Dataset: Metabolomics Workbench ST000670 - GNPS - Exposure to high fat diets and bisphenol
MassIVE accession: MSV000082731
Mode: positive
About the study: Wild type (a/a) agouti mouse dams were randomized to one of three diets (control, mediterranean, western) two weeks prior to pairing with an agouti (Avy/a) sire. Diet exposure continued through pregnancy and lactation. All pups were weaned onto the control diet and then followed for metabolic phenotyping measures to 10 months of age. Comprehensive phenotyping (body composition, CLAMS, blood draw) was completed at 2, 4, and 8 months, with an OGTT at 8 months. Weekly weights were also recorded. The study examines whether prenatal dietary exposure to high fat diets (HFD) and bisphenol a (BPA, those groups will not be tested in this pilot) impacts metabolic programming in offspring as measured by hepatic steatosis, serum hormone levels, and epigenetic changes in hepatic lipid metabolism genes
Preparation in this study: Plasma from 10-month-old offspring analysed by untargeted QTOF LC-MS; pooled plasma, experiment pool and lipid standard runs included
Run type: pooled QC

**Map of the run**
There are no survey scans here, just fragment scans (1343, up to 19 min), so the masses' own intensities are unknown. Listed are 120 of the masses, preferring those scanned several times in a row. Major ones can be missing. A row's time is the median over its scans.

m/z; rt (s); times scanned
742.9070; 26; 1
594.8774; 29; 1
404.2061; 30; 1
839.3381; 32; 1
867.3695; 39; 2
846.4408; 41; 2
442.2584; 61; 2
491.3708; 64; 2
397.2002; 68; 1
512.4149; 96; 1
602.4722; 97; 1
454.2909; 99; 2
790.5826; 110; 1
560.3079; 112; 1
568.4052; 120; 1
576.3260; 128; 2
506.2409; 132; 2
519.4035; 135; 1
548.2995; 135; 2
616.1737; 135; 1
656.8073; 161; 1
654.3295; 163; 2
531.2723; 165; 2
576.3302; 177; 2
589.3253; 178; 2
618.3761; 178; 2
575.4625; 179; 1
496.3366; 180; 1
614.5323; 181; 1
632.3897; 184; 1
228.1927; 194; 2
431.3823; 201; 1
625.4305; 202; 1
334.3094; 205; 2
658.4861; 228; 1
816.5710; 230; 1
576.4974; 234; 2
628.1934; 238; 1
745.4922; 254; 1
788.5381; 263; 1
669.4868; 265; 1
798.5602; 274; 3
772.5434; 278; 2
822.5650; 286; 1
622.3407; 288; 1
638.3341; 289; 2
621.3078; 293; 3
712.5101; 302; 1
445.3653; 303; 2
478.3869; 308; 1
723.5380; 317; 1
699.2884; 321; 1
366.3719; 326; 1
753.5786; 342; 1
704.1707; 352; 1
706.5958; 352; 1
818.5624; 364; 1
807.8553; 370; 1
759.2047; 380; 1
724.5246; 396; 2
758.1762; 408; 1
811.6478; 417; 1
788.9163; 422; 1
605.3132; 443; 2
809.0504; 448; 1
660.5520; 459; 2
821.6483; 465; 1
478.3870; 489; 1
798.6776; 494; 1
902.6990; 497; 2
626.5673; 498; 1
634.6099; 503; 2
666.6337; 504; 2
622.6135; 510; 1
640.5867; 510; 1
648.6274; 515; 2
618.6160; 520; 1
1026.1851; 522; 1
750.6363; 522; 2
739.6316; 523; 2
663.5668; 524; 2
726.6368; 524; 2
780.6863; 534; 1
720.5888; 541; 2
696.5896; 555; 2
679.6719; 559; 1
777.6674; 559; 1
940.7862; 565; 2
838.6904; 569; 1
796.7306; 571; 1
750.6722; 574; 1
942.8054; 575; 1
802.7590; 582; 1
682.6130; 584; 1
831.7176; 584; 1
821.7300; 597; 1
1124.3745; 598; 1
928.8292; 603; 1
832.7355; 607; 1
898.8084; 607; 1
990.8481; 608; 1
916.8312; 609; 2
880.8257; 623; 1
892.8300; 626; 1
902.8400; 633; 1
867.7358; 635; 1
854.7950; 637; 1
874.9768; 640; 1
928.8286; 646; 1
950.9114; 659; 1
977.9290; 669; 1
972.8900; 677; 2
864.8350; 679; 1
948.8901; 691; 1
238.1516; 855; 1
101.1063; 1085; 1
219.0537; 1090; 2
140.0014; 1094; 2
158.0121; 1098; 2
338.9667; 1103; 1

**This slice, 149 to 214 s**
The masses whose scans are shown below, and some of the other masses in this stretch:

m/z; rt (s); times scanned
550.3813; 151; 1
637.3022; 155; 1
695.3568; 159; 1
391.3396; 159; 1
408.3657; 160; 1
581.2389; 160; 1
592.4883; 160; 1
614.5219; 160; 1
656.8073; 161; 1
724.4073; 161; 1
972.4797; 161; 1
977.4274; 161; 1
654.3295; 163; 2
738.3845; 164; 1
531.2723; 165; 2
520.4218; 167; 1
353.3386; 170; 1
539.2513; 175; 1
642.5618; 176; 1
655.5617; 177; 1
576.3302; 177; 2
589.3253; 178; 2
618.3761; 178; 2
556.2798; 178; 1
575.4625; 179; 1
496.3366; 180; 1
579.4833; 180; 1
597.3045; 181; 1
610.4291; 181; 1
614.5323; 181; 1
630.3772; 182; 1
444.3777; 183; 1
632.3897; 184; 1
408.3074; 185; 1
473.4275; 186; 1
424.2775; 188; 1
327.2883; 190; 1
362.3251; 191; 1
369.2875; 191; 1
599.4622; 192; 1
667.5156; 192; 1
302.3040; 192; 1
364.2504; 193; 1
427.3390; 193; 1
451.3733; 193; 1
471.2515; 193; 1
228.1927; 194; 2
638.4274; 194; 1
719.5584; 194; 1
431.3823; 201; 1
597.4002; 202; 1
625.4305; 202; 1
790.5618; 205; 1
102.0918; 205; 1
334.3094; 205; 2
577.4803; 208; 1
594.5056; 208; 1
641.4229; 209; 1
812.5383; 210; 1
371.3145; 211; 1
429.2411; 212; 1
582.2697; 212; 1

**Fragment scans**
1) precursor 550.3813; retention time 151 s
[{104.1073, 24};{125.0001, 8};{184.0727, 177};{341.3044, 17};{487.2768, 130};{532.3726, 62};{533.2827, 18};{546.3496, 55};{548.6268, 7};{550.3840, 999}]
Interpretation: Tentatively the lipid LPC 20:1 (C28H56NO7P, [M+H]+).
Peak assignments: 550.3840 = C28H57NO7P+ (precursor); 532.3726 = C28H55NO6P+ loss of H2O; 341.3044 = C21H41O3+; 184.0727 = C5H15NO4P+; 125.0001 = C2H6O4P+; 104.1073 = C5H14NO+

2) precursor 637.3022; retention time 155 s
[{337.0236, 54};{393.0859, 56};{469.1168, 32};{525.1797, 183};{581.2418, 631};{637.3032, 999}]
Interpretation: Tentative composition C33H51O8P2+. This ion alone may not settle the call.
Peak assignments: 637.3032 = C33H51O8P2+ (precursor); 581.2418 = C29H43O8P2+ loss of C4H8; 525.1797 = C25H35O8P2+; 469.1168 = C21H27O8P2+; 393.0859 = C15H23O8P2+

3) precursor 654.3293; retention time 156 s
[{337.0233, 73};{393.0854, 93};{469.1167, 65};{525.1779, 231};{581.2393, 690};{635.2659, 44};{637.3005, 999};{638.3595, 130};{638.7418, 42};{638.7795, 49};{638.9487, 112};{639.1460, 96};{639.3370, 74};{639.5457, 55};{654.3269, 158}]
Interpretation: Tentative composition C33H54NO8P2+. The call may need more than this one scan.

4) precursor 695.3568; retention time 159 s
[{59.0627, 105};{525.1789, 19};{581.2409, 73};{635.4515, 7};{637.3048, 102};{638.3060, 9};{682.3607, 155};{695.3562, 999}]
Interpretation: Tentative composition C35H57N2O8P2+. This ion alone may not settle the call.

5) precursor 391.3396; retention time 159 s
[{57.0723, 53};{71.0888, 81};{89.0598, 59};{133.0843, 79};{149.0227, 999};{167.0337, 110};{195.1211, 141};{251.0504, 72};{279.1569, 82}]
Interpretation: Ion formula C22H47O5+; adduct and structure open. This scan alone may not settle the call.

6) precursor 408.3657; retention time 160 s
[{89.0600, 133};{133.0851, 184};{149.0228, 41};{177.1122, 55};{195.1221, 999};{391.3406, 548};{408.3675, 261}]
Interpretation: Tentatively 2-[2-[2-(2-tetradecoxyethoxy)ethoxy]ethoxy]ethanol, CCCCCCCCCCCCCCOCCOCCOCCOCCO or a related isomer (C22H46O5, [M+NH4]+). Class: Organooxygen compounds.
Peak assignments: 408.3675 = C22H50NO5+ (precursor); 391.3406 = C22H47O5+ loss of NH3; 195.1221 = C8H19O5+

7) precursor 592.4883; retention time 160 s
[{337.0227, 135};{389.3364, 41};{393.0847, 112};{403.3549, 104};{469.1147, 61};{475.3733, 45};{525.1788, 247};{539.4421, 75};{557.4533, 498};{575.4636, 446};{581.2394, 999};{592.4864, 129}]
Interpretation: Precursor loses NH3 to 575.4636, H2O + NH3 to 557.4533. Formula: undetermined. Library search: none.

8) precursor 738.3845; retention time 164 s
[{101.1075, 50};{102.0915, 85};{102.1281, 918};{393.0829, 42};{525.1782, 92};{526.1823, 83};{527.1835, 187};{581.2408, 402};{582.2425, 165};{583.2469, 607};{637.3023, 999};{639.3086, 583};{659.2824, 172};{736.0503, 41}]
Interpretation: By mass alone: 102.1281 C6H16N+, 101.1075 C5H13N2+. Formula: undetermined. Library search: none.

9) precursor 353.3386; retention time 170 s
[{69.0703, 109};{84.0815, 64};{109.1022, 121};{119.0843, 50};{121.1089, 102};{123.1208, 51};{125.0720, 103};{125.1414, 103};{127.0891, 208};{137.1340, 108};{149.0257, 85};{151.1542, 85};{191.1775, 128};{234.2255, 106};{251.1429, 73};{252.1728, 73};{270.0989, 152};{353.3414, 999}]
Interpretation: By mass alone: 84.0815 C5H10N+, 69.0703 C5H9+. Formula: undetermined. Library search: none.

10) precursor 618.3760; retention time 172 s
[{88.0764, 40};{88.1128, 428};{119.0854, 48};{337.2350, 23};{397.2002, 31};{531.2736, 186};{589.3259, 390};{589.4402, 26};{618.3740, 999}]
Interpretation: By mass alone: 119.0854 C9H11+, 88.1128 C5H14N+, 88.0764 C4H10NO+. Formula: undetermined. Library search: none.

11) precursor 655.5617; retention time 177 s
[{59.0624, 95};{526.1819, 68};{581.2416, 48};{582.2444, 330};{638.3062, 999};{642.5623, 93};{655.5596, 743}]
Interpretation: Tentative composition C38H75N2O6+. This ion alone may not settle the call. Much of the strong signal is not assigned to this ion.

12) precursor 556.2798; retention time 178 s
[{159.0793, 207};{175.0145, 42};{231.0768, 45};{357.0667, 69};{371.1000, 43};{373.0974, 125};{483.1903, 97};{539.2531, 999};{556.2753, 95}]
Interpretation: Precursor loses NH3 to 539.2531. Formula: undetermined. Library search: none.

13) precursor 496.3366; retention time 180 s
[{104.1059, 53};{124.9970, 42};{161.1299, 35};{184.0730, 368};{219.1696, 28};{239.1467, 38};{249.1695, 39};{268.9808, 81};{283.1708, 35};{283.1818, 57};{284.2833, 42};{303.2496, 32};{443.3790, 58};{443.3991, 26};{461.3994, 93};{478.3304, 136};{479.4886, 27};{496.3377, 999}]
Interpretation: [M+H]+ of LPC 16:0, C24H50NO7P (rule-based lipid annotation).
Peak assignments: 496.3377 = C24H51NO7P+ (precursor); 478.3304 = C24H49NO6P+ loss of H2O; 184.0730 = C5H15NO4P+; 104.1059 = C5H14NO+

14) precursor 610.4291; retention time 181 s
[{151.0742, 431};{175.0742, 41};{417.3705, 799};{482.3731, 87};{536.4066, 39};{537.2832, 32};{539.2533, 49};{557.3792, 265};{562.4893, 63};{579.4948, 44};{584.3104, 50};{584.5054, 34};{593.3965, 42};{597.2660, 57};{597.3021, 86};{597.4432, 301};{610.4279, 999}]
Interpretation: Likely formula C34H56O8 ([M+NH4]+, ion C34H60NO8+). Class: Prenol lipids. This scan alone may not settle the call.
Peak assignments: 610.4279 = C34H60NO8+ (precursor); 482.3731 = C32H50O3+•; 417.3705 = C28H49O2+; 175.0742 = C11H11O2+; 151.0742 = C9H11O2+
Candidates for C34H56O8 [M+NH4]+, with the chance of each: Cc1c(OC2OC(C(=O)O)C(O)C(O)C2O)cc2c(c1C)OC(C)(CCCC(C)CCCC(C)CCCC(C)C)CC2 (in silico), p=0.16; something else, p=0.84

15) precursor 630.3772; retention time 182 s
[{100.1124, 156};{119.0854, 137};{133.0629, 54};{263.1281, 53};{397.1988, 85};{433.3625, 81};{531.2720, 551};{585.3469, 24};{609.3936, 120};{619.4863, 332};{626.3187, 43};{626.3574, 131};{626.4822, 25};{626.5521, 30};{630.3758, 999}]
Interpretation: By mass alone: 119.0854 C9H11+, 100.1124 C6H14N+. Formula: undetermined. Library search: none.

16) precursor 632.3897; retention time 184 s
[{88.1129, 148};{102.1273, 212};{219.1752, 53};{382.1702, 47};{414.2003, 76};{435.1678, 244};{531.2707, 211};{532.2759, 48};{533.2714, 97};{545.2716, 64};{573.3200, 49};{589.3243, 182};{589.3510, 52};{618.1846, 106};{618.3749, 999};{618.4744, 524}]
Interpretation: By mass alone: 102.1273 C6H16N+, 88.1129 C5H14N+. Formula: undetermined. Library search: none.

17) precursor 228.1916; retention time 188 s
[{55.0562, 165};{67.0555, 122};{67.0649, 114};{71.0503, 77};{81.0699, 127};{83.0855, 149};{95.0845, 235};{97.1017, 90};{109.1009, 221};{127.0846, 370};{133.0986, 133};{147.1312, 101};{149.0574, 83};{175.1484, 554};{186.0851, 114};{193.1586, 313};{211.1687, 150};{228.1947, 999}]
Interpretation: Formula: undetermined. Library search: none.

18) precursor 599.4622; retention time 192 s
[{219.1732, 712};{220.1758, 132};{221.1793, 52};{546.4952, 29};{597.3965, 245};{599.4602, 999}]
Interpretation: Tentative composition C36H64NaO5+. This ion alone may not settle the call.

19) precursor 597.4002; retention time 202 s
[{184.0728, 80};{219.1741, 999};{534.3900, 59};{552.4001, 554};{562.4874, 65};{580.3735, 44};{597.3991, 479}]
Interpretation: Tentative composition C34H53N4O5+. This ion alone may not settle the call.
Peak assignments: 597.3991 = C34H53N4O5+ (precursor); 580.3735 = C34H50N3O5+ loss of NH3; 552.4001 = C33H52N4O3+•; 219.1741 = C15H23O+

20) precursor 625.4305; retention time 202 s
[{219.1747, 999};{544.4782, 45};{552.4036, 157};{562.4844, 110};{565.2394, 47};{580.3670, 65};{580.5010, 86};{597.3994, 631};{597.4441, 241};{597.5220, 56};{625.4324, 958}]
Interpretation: Precursor loses C2H4 to 597.3994. Formula candidates: C35H61O9+ 0.24. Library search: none.

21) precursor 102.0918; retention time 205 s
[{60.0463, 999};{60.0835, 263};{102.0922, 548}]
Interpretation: Tentative composition C5H12NO+.

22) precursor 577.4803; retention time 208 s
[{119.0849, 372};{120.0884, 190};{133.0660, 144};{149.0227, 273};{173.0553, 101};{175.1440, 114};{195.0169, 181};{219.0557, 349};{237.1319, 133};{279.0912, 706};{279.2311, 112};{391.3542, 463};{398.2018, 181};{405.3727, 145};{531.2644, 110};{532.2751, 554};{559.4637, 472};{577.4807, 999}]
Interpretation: Tentative composition C36H65O5+. This scan alone may not settle the call.

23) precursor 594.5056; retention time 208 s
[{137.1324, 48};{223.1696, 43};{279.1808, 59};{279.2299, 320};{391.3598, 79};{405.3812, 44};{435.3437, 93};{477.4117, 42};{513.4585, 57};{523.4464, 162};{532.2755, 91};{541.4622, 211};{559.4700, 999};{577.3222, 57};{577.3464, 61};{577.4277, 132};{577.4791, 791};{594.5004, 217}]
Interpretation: Tentative composition C36H68NO5+.
Peak assignments: 577.4791 = C36H65O5+ loss of NH3; 559.4700 = C36H63O4+ loss of H2O + NH3; 541.4622 = C36H61O3+ loss of 2 H2O + NH3; 477.4117 = C34H53O+; 435.3437 = C27H47O4+; 279.2299 = C18H31O2+; 223.1696 = C14H23O2+; 137.1324 = C10H17+

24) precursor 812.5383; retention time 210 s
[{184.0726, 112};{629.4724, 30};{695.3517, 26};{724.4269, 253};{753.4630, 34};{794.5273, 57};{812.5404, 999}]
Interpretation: Tentatively the lipid PC 36:5;O2 (C44H78NO10P, [M+H]+).
Peak assignments: 812.5404 = C44H79NO10P+ (precursor); 794.5273 = C44H77NO9P+ loss of H2O; 724.4269 = C39H65O10P+•; 184.0726 = C5H15NO4P+

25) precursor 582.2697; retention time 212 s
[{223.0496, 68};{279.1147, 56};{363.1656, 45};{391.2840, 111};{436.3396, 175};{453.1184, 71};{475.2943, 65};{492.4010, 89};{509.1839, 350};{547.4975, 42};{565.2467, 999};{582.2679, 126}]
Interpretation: Tentative composition C29H46NO7P2+.
Peak assignments: 582.2679 = C29H46NO7P2+ (precursor); 565.2467 = C29H43O7P2+ loss of NH3; 509.1839 = C25H35O7P2+ loss of C4H11N; 475.2943 = C28H44O4P+; 436.3396 = C26H46NO4+; 391.2840 = C24H39O4+; 279.1147 = C15H20O3P+; 223.0496 = C4H17O6P2+

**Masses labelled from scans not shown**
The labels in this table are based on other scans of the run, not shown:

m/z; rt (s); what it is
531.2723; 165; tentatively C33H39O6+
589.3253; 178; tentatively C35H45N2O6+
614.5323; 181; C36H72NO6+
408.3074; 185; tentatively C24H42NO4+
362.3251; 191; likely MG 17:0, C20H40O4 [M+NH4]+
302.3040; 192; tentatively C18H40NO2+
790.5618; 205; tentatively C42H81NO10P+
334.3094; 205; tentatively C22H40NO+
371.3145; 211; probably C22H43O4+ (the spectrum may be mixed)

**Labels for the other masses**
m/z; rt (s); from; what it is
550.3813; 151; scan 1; tentatively LPC 20:1, C28H56NO7P [M+H]+
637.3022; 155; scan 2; tentatively C33H51O8P2+
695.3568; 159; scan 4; tentatively C35H57N2O8P2+
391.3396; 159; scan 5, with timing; probably [M+H]+ of the molecule that gives 408.3657 (C22H46O5), usually a lab contaminant
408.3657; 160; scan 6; tentatively 2-[2-[2-(2-tetradecoxyethoxy)ethoxy]ethoxy]ethanol or an isomer, C22H46O5 [M+NH4]+, usually a lab contaminant
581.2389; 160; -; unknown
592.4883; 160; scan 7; unknown
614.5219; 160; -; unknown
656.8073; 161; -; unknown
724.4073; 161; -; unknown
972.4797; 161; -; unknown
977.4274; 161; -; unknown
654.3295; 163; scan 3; tentatively C33H54NO8P2+
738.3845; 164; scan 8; unknown
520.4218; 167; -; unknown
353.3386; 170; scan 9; unknown
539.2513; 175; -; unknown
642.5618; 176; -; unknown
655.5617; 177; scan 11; tentatively C38H75N2O6+ (the spectrum may be mixed)
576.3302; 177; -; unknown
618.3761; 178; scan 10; unknown
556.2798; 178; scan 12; unknown
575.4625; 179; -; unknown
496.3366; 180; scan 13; LPC 16:0, C24H50NO7P [M+H]+
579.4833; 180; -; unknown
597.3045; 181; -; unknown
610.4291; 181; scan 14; probably C34H56O8 [M+NH4]+
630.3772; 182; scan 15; unknown
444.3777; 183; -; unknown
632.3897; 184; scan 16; unknown
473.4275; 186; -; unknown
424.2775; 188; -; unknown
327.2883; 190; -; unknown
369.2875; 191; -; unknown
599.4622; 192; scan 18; tentatively C36H64NaO5+
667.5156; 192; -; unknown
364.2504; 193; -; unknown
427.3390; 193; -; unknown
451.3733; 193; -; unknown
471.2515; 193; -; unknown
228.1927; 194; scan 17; unknown
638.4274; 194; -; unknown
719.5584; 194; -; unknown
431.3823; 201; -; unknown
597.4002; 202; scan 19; tentatively C34H53N4O5+
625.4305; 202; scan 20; unknown
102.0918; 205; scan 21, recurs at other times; tentatively C5H12NO+ (perhaps background, or a peak's tail)
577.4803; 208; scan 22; tentatively C36H65O5+
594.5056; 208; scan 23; tentatively C36H68NO5+
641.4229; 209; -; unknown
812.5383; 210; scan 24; tentatively PC 36:5;O2, C44H78NO10P [M+H]+
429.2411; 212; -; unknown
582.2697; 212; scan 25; tentatively C29H46NO7P2+

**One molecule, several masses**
- At 160 s, 2 masses probably come from one molecule, tentatively 2-[2-[2-(2-tetradecoxyethoxy)ethoxy]ethoxy]ethanol or an isomer (C22H46O5), usually a lab contaminant: 408.3657 [M+NH4]+ and 391.3396 [M+H]+.